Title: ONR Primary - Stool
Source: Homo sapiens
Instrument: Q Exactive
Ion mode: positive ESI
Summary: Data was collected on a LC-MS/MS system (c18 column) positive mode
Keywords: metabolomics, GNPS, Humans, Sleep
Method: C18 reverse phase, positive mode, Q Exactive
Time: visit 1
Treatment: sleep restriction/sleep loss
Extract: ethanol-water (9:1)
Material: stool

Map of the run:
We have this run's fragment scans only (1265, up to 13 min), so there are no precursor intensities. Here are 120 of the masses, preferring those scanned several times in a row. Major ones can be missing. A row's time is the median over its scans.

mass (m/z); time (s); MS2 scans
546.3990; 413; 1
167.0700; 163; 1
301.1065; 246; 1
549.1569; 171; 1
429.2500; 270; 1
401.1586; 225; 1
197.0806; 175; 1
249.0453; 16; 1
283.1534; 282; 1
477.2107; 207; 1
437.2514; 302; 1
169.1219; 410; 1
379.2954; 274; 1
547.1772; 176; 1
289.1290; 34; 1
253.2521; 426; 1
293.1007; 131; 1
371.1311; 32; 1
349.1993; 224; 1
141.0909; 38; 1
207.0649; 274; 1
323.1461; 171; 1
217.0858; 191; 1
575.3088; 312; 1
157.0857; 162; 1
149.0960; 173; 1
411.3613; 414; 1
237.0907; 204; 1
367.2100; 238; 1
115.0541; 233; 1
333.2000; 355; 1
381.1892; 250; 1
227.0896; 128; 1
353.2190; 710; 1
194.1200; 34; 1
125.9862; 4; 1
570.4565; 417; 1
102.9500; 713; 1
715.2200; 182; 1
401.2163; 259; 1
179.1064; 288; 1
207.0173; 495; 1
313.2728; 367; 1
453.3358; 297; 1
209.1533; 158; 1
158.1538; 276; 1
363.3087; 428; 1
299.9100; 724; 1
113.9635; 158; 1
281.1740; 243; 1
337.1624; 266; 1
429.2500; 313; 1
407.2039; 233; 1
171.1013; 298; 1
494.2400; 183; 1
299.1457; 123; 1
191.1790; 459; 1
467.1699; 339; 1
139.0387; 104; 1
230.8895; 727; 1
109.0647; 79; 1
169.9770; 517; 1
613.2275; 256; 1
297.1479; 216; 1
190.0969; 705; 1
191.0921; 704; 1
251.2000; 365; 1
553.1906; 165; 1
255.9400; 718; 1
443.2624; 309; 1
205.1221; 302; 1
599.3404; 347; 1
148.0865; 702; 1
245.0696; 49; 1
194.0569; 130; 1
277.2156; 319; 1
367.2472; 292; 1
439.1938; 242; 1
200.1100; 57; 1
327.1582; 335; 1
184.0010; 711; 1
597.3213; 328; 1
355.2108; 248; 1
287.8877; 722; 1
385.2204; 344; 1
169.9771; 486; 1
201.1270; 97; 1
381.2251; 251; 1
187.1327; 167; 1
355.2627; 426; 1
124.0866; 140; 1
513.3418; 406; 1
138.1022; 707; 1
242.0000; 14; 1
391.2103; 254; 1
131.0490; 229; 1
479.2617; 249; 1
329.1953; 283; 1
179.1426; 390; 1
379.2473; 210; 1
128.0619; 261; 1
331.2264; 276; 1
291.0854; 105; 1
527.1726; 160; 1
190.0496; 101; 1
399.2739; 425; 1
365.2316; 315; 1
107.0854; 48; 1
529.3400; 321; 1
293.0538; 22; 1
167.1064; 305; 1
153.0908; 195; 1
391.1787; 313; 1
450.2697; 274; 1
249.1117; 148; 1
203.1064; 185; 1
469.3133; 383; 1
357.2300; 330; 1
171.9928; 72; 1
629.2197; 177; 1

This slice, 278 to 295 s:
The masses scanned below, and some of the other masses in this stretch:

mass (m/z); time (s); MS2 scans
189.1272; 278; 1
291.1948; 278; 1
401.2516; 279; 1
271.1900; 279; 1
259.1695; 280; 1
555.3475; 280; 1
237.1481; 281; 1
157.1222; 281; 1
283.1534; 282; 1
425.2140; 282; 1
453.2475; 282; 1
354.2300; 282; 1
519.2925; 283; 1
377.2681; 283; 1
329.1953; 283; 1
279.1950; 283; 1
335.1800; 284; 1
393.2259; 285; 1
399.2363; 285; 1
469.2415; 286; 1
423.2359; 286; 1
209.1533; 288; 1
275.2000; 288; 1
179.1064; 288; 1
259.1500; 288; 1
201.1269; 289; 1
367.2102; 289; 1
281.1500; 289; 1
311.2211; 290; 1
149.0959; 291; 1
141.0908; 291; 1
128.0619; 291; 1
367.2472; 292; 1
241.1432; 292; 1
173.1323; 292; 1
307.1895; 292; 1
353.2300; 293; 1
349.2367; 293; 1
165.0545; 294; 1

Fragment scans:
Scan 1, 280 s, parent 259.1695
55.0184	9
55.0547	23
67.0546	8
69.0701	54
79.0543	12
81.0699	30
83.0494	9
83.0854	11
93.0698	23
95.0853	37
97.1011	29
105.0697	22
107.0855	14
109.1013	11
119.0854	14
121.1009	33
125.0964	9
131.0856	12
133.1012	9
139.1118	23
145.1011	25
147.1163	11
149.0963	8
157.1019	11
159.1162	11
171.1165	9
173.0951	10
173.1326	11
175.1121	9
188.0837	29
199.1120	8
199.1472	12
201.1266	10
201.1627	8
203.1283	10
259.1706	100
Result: Tentative formulas, best first: C17H23O2+ 0.71. Under C17H23O2+: peaks explained: 201.1627 C15H21+, 201.1266 C14H17O+, 199.1472 C15H19+, 199.1120 C14H15O+, 175.1121 C12H15O+, 173.1326 C13H17+, 173.0951 C12H13O+, 171.1165 C13H15+, 159.1162 C12H15+, 157.1019 C12H13+, 149.0963 C10H13O+, 147.1163 C11H15+, 145.1011 C11H13+, 139.1118 C9H15O+, 133.1012 C10H13+, 131.0856 C10H11+, 125.0964 C8H13O+, 121.1009 C9H13+, 119.0854 C9H11+, 109.1013 C8H13+, 107.0855 C8H11+, 105.0697 C8H9+, 97.1011 C7H13+, 95.0853 C7H11+, 93.0698 C7H9+, 83.0854 C6H11+, 83.0494 C5H7O+, 81.0699 C6H9+, 79.0543 C6H7+, 69.0701 C5H9+, 67.0546 C5H7+, 55.0547 C4H7+, 55.0184 C3H3O+. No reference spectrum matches.

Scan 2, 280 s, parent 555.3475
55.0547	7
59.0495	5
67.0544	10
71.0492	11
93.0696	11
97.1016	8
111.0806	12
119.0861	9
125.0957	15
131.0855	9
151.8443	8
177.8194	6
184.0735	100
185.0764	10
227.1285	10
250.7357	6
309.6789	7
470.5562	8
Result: Fragments with one fitting formula: 131.0855 C10H11+, 119.0861 C9H11+, 111.0806 C7H11O+, 97.1016 C7H13+, 93.0696 C7H9+, 71.0492 C4H7O+, 67.0544 C5H7+, 59.0495 C3H7O+, 55.0547 C4H7+. No formula scored well. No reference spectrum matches.

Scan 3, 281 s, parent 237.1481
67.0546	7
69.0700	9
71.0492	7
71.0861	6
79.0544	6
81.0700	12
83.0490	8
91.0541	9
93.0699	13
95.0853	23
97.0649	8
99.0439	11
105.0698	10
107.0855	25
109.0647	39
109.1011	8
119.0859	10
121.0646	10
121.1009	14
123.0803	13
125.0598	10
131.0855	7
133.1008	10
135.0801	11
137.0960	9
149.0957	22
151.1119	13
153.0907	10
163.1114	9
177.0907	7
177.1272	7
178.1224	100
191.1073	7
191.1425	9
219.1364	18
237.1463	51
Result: Fragments with one fitting formula: 163.1114 C11H15O+, 151.1119 C10H15O+, 137.0960 C9H13O+, 135.0801 C9H11O+, 133.1008 C10H13+, 131.0855 C10H11+, 125.0598 C7H9O2+, 123.0803 C8H11O+, 121.1009 C9H13+, 121.0646 C8H9O+, 119.0859 C9H11+, 109.1011 C8H13+, 109.0647 C7H9O+, 107.0855 C8H11+, 105.0698 C8H9+, 99.0439 C5H7O2+, 97.0649 C6H9O+, 95.0853 C7H11+, 93.0699 C7H9+, 91.0541 C7H7+, 83.0490 C5H7O+, 81.0700 C6H9+, 79.0544 C6H7+, 71.0861 C5H11+, 71.0492 C4H7O+, 69.0700 C5H9+, 67.0546 C5H7+. No formula scored well. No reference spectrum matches.

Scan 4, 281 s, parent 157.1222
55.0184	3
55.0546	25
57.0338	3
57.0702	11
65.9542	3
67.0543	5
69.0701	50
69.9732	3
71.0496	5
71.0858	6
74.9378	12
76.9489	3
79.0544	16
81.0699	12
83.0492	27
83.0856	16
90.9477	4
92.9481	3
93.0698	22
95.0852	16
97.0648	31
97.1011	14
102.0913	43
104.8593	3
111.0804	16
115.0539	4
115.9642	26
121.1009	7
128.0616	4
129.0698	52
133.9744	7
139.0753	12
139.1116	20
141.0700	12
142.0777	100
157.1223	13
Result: Likely formula C9H16O2 ([M+H]+, ion C9H17O2+).
Ranked candidates for C9H16O2 [M+H]+:
  8% Delta-nonalactone, CCCCC1CCCC(=O)O1
  4% Allyl hexanoate, C=CCOC(=O)CCCCC
  88% not listed
Assigned peaks:
  55.0546 C4H7+
  57.0702 C4H9+
  67.0543 C5H7+ (C4H10O2 lost)
  69.0701 C5H9+ (C4H8O2 lost)
  71.0496 C4H7O+ (C5H10O lost)
  71.0858 C5H11+ (C4H6O2 lost)
  79.0544 C6H7+
  81.0699 C6H9+ (C3H8O2 lost)
  83.0492 C5H7O+ (C4H10O lost)
  83.0856 C6H11+ (C3H6O2 lost)
  93.0698 C7H9+
  95.0852 C7H11+ (C2H6O2 lost)
  97.0648 C6H9O+ (C3H8O lost)
  97.1011 C7H13+ (C2H4O2 lost)
  111.0804 C7H11O+ (C2H6O lost)
  121.1009 C9H13+ (2 H2O lost)
  139.1116 C9H15O+ (H2O lost)
  157.1223 C9H17O2+ precursor

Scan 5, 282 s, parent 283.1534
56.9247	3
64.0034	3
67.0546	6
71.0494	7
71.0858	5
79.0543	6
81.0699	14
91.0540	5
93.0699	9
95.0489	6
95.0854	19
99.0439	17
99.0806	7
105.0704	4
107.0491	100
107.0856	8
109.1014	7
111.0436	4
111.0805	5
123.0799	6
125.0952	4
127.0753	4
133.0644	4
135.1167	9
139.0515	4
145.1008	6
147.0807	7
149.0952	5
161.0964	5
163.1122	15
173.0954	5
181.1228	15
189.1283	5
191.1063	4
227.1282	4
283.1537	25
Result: Likely formula C15H22O5 ([M+H]+, ion C15H23O5+).
Assigned peaks:
  67.0546 C5H7+
  71.0494 C4H7O+
  71.0858 C5H11+
  79.0543 C6H7+
  81.0699 C6H9+
  91.0540 C7H7+
  93.0699 C7H9+
  95.0489 C6H7O+
  95.0854 C7H11+
  99.0439 C5H7O2+
  99.0806 C6H11O+
  105.0704 C8H9+
  107.0491 C7H7O+
  107.0856 C8H11+
  109.1014 C8H13+
  111.0805 C7H11O+
  123.0799 C8H11O+
  125.0952 C8H13O+
  127.0753 C7H11O2+
  133.0644 C9H9O+
  135.1167 C10H15+
  145.1008 C11H13+
  147.0807 C10H11O+
  149.0952 C10H13O+
  161.0964 C11H13O+
  163.1122 C11H15O+
  173.0954 C12H13O+
  181.1228 C11H17O2+
  191.1063 C12H15O2+ (C3H8O3 lost)
  227.1282 C12H19O4+ (C3H4O lost)
  283.1537 C15H23O5+ precursor

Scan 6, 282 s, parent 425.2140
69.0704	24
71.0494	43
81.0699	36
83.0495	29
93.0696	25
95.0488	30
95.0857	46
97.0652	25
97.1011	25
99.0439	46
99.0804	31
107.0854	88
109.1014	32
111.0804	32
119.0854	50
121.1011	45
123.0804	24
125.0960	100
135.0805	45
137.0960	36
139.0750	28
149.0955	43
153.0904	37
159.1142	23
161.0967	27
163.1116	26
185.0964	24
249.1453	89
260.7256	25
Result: Fragments with one fitting formula: 163.1116 C11H15O+, 137.0960 C9H13O+, 135.0805 C9H11O+, 125.0960 C8H13O+, 123.0804 C8H11O+, 121.1011 C9H13+, 119.0854 C9H11+, 111.0804 C7H11O+, 109.1014 C8H13+, 107.0854 C8H11+, 99.0804 C6H11O+, 99.0439 C5H7O2+, 97.1011 C7H13+, 97.0652 C6H9O+, 95.0857 C7H11+, 95.0488 C6H7O+, 93.0696 C7H9+, 83.0495 C5H7O+, 81.0699 C6H9+, 71.0494 C4H7O+, 69.0704 C5H9+. Tentative formulas, best first: C20H34NaO8+ 0.15. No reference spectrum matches.

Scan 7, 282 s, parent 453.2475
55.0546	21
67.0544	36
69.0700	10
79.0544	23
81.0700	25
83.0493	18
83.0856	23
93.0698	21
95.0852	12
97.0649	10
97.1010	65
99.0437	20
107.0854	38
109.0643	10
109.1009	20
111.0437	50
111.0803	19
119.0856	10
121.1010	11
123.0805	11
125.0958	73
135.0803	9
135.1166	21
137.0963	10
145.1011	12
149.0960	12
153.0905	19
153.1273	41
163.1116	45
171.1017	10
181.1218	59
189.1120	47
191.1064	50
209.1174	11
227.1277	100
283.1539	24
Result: Possibly a dimer of the ion at 227.1277. Tentative formulas, best first: C24H37O8+ 0.85. Under C24H37O8+: fragment formulas: 283.1539 C15H23O5+, 227.1277 C12H19O4+, 209.1174 C12H17O3+, 191.1064 C12H15O2+, 189.1120 C9H17O4+, 181.1218 C11H17O2+, 171.1017 C9H15O3+, 163.1116 C11H15O+, 153.1273 C10H17O+, 153.0905 C9H13O2+, 149.0960 C10H13O+, 145.1011 C11H13+, 137.0963 C9H13O+, 135.1166 C10H15+, 135.0803 C9H11O+, 125.0958 C8H13O+, 123.0805 C8H11O+, 121.1010 C9H13+, 119.0856 C9H11+, 111.0803 C7H11O+, 111.0437 C6H7O2+, 109.1009 C8H13+, 109.0643 C7H9O+, 107.0854 C8H11+, 99.0437 C5H7O2+, 97.1010 C7H13+, 97.0649 C6H9O+, 95.0852 C7H11+, 93.0698 C7H9+, 83.0856 C6H11+, 83.0493 C5H7O+, 81.0700 C6H9+, 79.0544 C6H7+, 69.0700 C5H9+, 67.0544 C5H7+, 55.0546 C4H7+. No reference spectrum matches.

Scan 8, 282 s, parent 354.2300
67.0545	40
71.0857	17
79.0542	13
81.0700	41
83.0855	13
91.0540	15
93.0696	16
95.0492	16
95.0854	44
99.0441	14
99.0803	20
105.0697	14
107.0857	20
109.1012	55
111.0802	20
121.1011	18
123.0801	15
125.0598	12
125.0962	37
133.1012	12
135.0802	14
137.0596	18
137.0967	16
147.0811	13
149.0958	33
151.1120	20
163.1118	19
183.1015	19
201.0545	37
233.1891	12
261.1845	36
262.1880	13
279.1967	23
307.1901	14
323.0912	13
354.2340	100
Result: Fragments with one fitting formula: 163.1118 C11H15O+, 151.1120 C10H15O+, 149.0958 C10H13O+, 135.0802 C9H11O+, 133.1012 C10H13+, 125.0962 C8H13O+, 125.0598 C7H9O2+, 123.0801 C8H11O+, 121.1011 C9H13+, 111.0802 C7H11O+, 109.1012 C8H13+, 107.0857 C8H11+, 105.0697 C8H9+, 99.0803 C6H11O+, 99.0441 C5H7O2+, 95.0854 C7H11+, 95.0492 C6H7O+, 93.0696 C7H9+, 91.0540 C7H7+, 83.0855 C6H11+, 81.0700 C6H9+, 79.0542 C6H7+, 71.0857 C5H11+, 67.0545 C5H7+. Commonly read as 91.0540 (benzyl or tropylium), though other structures fit. No formula scored well. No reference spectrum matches.

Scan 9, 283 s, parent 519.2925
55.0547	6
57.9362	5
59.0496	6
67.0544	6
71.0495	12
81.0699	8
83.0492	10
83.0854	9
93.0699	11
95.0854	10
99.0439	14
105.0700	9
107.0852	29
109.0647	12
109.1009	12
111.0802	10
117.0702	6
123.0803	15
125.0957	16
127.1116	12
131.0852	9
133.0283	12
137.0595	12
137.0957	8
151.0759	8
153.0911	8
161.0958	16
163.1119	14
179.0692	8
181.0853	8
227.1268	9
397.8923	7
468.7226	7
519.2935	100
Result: Tentative composition C27H44NaO8+. This scan alone may not settle the call.
Ranked candidates for C27H44O8 [M+Na]+:
  5% muristerone a, CC(C)CCC(O)C(C)(O)C1CCC2(O)C3=CC(=O)C4(O)CC(O)C(O)CC4(C)C3C(O)CC12C
  4% CC(C)(O)CCC(O)C(C)(O)C1CCC2(O)C3=CC(=O)C4(O)CC(O)C(O)CC4(C)C3CCC12C
  4% Turkesterone, CC(C)(O)CCC(O)C(C)(O)C1CCC2(O)C3=CC(=O)C4CC(O)C(O)CC4(C)C3C(O)CC12C
  87% not listed
Assigned peaks:
  55.0547 C4H7+
  59.0496 C3H7O+
  67.0544 C5H7+
  71.0495 C4H7O+
  81.0699 C6H9+
  83.0492 C5H7O+
  83.0854 C6H11+
  93.0699 C7H9+
  95.0854 C7H11+
  99.0439 C5H7O2+
  105.0700 C8H9+
  107.0852 C8H11+
  109.0647 C7H9O+
  109.1009 C8H13+
  111.0802 C7H11O+
  117.0702 C9H9+
  123.0803 C8H11O+
  125.0957 C8H13O+
  127.1116 C8H15O+
  131.0852 C10H11+
  133.0283 C8H5O2+
  137.0595 C8H9O2+
  137.0957 C9H13O+
  151.0759 C9H11O2+
  153.0911 C9H13O2+
  161.0958 C11H13O+
  163.1119 C11H15O+
  179.0692 C10H11O3+
  181.0853 C10H13O3+
  227.1268 C12H19O4+
  519.2935 C27H44NaO8+ precursor

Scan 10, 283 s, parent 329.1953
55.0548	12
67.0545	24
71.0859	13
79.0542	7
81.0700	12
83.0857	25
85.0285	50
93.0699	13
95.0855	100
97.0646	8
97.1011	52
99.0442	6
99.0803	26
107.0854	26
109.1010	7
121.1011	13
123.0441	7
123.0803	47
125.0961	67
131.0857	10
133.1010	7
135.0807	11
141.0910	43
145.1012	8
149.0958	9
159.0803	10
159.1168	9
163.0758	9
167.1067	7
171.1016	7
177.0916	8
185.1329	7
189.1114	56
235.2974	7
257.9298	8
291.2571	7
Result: Likely formula C17H28O6 ([M+H]+, ion C17H29O6+).
Assigned peaks:
  55.0548 C4H7+
  67.0545 C5H7+
  71.0859 C5H11+
  79.0542 C6H7+
  81.0700 C6H9+
  83.0857 C6H11+
  85.0285 C4H5O2+
  93.0699 C7H9+
  95.0855 C7H11+
  97.0646 C6H9O+
  97.1011 C7H13+
  99.0442 C5H7O2+
  99.0803 C6H11O+
  107.0854 C8H11+
  109.1010 C8H13+
  121.1011 C9H13+
  123.0441 C7H7O2+
  123.0803 C8H11O+
  125.0961 C8H13O+
  131.0857 C10H11+
  133.1010 C10H13+
  135.0807 C9H11O+
  141.0910 C8H13O2+
  145.1012 C11H13+
  149.0958 C10H13O+
  159.0803 C11H11O+
  159.1168 C12H15+
  163.0758 C10H11O2+
  167.1067 C10H15O2+
  171.1016 C9H15O3+
  177.0916 C11H13O2+
  185.1329 C14H17+
  189.1114 C9H17O4+

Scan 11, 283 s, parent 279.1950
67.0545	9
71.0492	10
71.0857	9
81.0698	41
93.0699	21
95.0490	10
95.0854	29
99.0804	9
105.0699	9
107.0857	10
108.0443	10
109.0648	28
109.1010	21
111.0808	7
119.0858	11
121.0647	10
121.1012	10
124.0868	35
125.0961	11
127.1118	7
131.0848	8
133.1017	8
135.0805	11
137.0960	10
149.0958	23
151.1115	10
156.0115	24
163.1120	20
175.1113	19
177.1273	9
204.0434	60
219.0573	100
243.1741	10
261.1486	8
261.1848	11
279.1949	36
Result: Likely formula C17H26O3 ([M+H]+, ion C17H27O3+).
Assigned peaks:
  67.0545 C5H7+
  71.0492 C4H7O+
  71.0857 C5H11+
  81.0698 C6H9+
  93.0699 C7H9+
  95.0490 C6H7O+
  95.0854 C7H11+
  99.0804 C6H11O+
  105.0699 C8H9+
  107.0857 C8H11+
  109.0648 C7H9O+
  109.1010 C8H13+
  111.0808 C7H11O+
  119.0858 C9H11+
  121.0647 C8H9O+
  121.1012 C9H13+
  125.0961 C8H13O+
  127.1118 C8H15O+
  131.0848 C10H11+
  133.1017 C10H13+
  135.0805 C9H11O+
  137.0960 C9H13O+
  149.0958 C10H13O+
  151.1115 C10H15O+
  163.1120 C11H15O+
  175.1113 C12H15O+
  177.1273 C12H17O+
  243.1741 C17H23O+ (2 H2O lost)
  261.1848 C17H25O2+ (H2O lost)
  279.1949 C17H27O3+ precursor

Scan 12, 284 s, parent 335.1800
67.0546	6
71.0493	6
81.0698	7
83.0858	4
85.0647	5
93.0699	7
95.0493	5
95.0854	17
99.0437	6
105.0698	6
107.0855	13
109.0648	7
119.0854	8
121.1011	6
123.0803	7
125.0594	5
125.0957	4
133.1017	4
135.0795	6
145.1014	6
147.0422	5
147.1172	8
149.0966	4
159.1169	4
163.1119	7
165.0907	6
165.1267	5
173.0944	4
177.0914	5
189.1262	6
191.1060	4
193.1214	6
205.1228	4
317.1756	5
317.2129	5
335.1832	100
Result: Fragments with one fitting formula: 163.1119 C11H15O+, 159.1169 C12H15+, 149.0966 C10H13O+, 147.1172 C11H15+, 145.1014 C11H13+, 133.1017 C10H13+, 125.0594 C7H9O2+, 123.0803 C8H11O+, 121.1011 C9H13+, 119.0854 C9H11+, 109.0648 C7H9O+, 107.0855 C8H11+, 105.0698 C8H9+, 95.0854 C7H11+, 95.0493 C6H7O+, 93.0699 C7H9+, 85.0647 C5H9O+, 83.0858 C6H11+, 81.0698 C6H9+, 71.0493 C4H7O+, 67.0546 C5H7+. Tentative formulas, best first: C14H27N2O7+ 0.13. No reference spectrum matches.

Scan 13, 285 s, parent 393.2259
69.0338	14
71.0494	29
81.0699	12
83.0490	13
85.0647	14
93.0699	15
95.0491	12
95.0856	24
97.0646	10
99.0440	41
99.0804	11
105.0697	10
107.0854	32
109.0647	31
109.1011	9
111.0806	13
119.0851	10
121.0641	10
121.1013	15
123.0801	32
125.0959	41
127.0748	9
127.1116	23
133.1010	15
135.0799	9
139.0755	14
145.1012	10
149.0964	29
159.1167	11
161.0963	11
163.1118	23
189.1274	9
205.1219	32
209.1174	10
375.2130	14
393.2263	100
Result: Tentative composition C20H34NaO6+.
Assigned peaks:
  69.0338 C4H5O+
  71.0494 C4H7O+
  81.0699 C6H9+
  83.0490 C5H7O+
  85.0647 C5H9O+
  93.0699 C7H9+
  95.0491 C6H7O+
  95.0856 C7H11+
  97.0646 C6H9O+
  99.0440 C5H7O2+
  99.0804 C6H11O+
  105.0697 C8H9+
  107.0854 C8H11+
  109.0647 C7H9O+
  109.1011 C8H13+
  111.0806 C7H11O+
  119.0851 C9H11+
  121.0641 C8H9O+
  121.1013 C9H13+
  123.0801 C8H11O+
  125.0959 C8H13O+
  127.0748 C7H11O2+
  127.1116 C8H15O+
  133.1010 C10H13+
  135.0799 C9H11O+
  139.0755 C8H11O2+
  145.1012 C11H13+
  149.0964 C10H13O+
  159.1167 C12H15+
  161.0963 C11H13O+
  163.1118 C11H15O+
  189.1274 C13H17O+
  205.1219 C13H17O2+
  209.1174 C12H17O3+
  375.2130 C20H32NaO5+ (H2O lost)
  393.2263 C20H34NaO6+ precursor

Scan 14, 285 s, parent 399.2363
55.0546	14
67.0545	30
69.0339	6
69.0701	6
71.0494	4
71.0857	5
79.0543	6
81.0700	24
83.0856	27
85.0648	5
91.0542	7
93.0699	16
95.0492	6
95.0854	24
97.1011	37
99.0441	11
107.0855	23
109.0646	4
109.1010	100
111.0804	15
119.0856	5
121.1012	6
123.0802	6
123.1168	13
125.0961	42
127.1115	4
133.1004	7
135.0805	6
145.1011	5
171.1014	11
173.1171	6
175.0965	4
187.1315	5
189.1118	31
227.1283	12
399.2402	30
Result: Likely formula C21H34O7 ([M+H]+, ion C21H35O7+). This scan alone may not settle the call.
Assigned peaks:
  55.0546 C4H7+
  67.0545 C5H7+
  69.0339 C4H5O+
  69.0701 C5H9+
  71.0494 C4H7O+
  71.0857 C5H11+
  79.0543 C6H7+
  81.0700 C6H9+
  83.0856 C6H11+
  85.0648 C5H9O+
  91.0542 C7H7+
  93.0699 C7H9+
  95.0492 C6H7O+
  95.0854 C7H11+
  97.1011 C7H13+
  99.0441 C5H7O2+
  107.0855 C8H11+
  109.0646 C7H9O+
  109.1010 C8H13+
  111.0804 C7H11O+
  119.0856 C9H11+
  121.1012 C9H13+
  123.0802 C8H11O+
  123.1168 C9H15+
  125.0961 C8H13O+
  127.1115 C8H15O+
  133.1004 C10H13+
  135.0805 C9H11O+
  145.1011 C11H13+
  171.1014 C9H15O3+
  173.1171 C9H17O3+
  175.0965 C8H15O4+
  189.1118 C9H17O4+
  227.1283 C12H19O4+
  399.2402 C21H35O7+ precursor

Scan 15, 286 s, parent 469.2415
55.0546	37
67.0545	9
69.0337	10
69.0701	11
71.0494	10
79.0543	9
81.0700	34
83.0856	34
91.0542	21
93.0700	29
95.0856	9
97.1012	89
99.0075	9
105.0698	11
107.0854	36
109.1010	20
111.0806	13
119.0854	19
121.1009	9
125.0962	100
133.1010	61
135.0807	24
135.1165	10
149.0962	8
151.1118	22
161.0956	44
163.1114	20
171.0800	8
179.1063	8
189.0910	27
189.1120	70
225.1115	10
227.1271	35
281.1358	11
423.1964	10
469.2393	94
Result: Tentative formulas, best first: C24H37O9+ 0.74. Under C24H37O9+: fragment formulas: 227.1271 C12H19O4+, 225.1115 C12H17O4+, 189.1120 C9H17O4+, 189.0910 C12H13O2+, 179.1063 C11H15O2+, 171.0800 C12H11O+, 163.1114 C11H15O+, 161.0956 C11H13O+, 151.1118 C10H15O+, 149.0962 C10H13O+, 135.1165 C10H15+, 135.0807 C9H11O+, 133.1010 C10H13+, 125.0962 C8H13O+, 121.1009 C9H13+, 119.0854 C9H11+, 111.0806 C7H11O+, 109.1010 C8H13+, 107.0854 C8H11+, 105.0698 C8H9+, 99.0075 C4H3O3+, 97.1012 C7H13+, 95.0856 C7H11+, 93.0700 C7H9+, 91.0542 C7H7+, 83.0856 C6H11+, 81.0700 C6H9+, 79.0543 C6H7+, 71.0494 C4H7O+, 69.0701 C5H9+, 69.0337 C4H5O+, 67.0545 C5H7+, 55.0546 C4H7+. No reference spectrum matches.

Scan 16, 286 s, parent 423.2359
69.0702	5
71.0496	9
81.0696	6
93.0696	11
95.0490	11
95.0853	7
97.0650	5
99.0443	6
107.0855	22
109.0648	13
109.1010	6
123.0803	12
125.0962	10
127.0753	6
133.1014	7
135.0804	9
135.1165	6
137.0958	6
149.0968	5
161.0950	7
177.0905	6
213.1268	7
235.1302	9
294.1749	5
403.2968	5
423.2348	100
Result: Fragments with one fitting formula: 137.0958 C9H13O+, 135.1165 C10H15+, 135.0804 C9H11O+, 133.1014 C10H13+, 127.0753 C7H11O2+, 125.0962 C8H13O+, 123.0803 C8H11O+, 109.1010 C8H13+, 109.0648 C7H9O+, 107.0855 C8H11+, 99.0443 C5H7O2+, 97.0650 C6H9O+, 95.0853 C7H11+, 95.0490 C6H7O+, 93.0696 C7H9+, 81.0696 C6H9+, 71.0496 C4H7O+, 69.0702 C5H9+. Tentative formulas, best first: C23H35O7+ 0.37. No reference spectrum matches.

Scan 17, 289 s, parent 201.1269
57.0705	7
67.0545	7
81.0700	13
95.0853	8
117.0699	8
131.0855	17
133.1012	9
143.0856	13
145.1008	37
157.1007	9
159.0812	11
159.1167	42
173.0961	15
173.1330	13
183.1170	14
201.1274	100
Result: Composition C14H17O+; not identified further.
Assigned peaks:
  57.0705 C4H9+
  67.0545 C5H7+
  81.0700 C6H9+
  95.0853 C7H11+
  117.0699 C9H9+ (C5H8O lost)
  131.0855 C10H11+ (C4H6O lost)
  133.1012 C10H13+ (C4H4O lost)
  143.0856 C11H11+ (C3H6O lost)
  145.1008 C11H13+ (C3H4O lost)
  157.1007 C12H13+ (C2H4O lost)
  159.0812 C11H11O+ (C3H6 lost)
  159.1167 C12H15+ (C2H2O lost)
  173.0961 C12H13O+ (C2H4 lost)
  173.1330 C13H17+ (CO lost)
  183.1170 C14H15+ (H2O lost)
  201.1274 C14H17O+ precursor

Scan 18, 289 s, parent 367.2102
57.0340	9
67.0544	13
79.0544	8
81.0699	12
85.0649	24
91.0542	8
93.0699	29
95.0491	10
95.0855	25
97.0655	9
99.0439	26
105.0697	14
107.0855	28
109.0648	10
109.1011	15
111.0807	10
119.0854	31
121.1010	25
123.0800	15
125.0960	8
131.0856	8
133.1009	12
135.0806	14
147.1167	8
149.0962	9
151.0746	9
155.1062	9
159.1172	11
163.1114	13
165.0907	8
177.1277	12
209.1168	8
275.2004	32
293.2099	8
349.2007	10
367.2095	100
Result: Composition C20H31O6+; not identified further. Another ion of the same compound would help confirm this.
Assigned peaks:
  57.0340 C3H5O+
  67.0544 C5H7+
  79.0544 C6H7+
  81.0699 C6H9+
  85.0649 C5H9O+
  91.0542 C7H7+
  93.0699 C7H9+
  95.0491 C6H7O+
  95.0855 C7H11+
  97.0655 C6H9O+
  99.0439 C5H7O2+
  105.0697 C8H9+
  107.0855 C8H11+
  109.0648 C7H9O+
  109.1011 C8H13+
  111.0807 C7H11O+
  119.0854 C9H11+
  121.1010 C9H13+
  123.0800 C8H11O+
  125.0960 C8H13O+
  131.0856 C10H11+
  133.1009 C10H13+
  135.0806 C9H11O+
  147.1167 C11H15+
  149.0962 C10H13O+
  151.0746 C9H11O2+
  155.1062 C9H15O2+
  159.1172 C12H15+
  163.1114 C11H15O+
  165.0907 C10H13O2+
  177.1277 C12H17O+
  209.1168 C12H17O3+
  275.2004 C18H27O2+ (C2H4O4 lost)
  293.2099 C18H29O3+ (C2H2O3 lost)
  349.2007 C20H29O5+ (H2O lost)
  367.2095 C20H31O6+ precursor

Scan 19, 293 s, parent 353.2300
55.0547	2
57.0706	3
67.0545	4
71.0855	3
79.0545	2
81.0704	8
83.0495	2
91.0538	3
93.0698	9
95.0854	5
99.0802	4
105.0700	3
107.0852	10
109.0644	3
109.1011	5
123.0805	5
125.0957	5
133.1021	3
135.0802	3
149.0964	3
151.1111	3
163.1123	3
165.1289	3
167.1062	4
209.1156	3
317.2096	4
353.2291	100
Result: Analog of FA 20:3;O2; mass difference +13.9793, +O -H2. So [M+H]+ of C20H32O5. The scaffold is a hypothesis.
Assigned peaks:
  55.0547 C4H7+
  57.0706 C4H9+
  67.0545 C5H7+
  71.0855 C5H11+
  79.0545 C6H7+
  81.0704 C6H9+
  83.0495 C5H7O+
  91.0538 C7H7+
  93.0698 C7H9+
  95.0854 C7H11+
  99.0802 C6H11O+
  105.0700 C8H9+
  107.0852 C8H11+
  109.0644 C7H9O+
  109.1011 C8H13+
  123.0805 C8H11O+
  125.0957 C8H13O+
  133.1021 C10H13+
  135.0802 C9H11O+
  149.0964 C10H13O+
  151.1111 C10H15O+
  163.1123 C11H15O+
  317.2096 C20H29O3+ (2 H2O lost)
  353.2291 C20H33O5+ precursor

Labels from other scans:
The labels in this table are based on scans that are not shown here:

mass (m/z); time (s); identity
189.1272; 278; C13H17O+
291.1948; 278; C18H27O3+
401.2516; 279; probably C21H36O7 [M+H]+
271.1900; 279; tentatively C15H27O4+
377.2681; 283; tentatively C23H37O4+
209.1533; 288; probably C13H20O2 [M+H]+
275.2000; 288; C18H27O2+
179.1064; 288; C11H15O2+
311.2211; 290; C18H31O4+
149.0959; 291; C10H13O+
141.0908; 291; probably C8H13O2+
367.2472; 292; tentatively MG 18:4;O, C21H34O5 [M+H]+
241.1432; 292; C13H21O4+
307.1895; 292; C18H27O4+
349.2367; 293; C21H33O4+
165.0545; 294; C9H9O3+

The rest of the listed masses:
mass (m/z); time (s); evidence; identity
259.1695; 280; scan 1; unknown
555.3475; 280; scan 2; unknown
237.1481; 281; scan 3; unknown
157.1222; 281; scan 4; probably C9H16O2 [M+H]+
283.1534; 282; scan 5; probably C15H22O5 [M+H]+
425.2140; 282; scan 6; unknown
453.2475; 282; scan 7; unknown
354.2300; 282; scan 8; unknown
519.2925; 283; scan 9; tentatively C27H44NaO8+
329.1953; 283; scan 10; probably C17H28O6 [M+H]+
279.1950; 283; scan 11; probably C17H26O3 [M+H]+
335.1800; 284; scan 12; unknown
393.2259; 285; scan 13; tentatively C20H34NaO6+
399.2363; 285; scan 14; probably C21H34O7 [M+H]+
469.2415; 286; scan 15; unknown
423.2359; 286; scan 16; unknown
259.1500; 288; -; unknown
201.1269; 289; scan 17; C14H17O+
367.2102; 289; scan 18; probably C20H31O6+
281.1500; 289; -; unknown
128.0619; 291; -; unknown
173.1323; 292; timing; probably [M+H-2H2O]+ of the molecule that gives 209.1533 (C13H20O2)
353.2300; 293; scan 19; probably C20H32O5 [M+H]+

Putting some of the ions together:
- At 288 s, 2 masses probably come from one molecule, C13H20O2: 209.1533 [M+H]+ and 173.1323 [M+H-2H2O]+.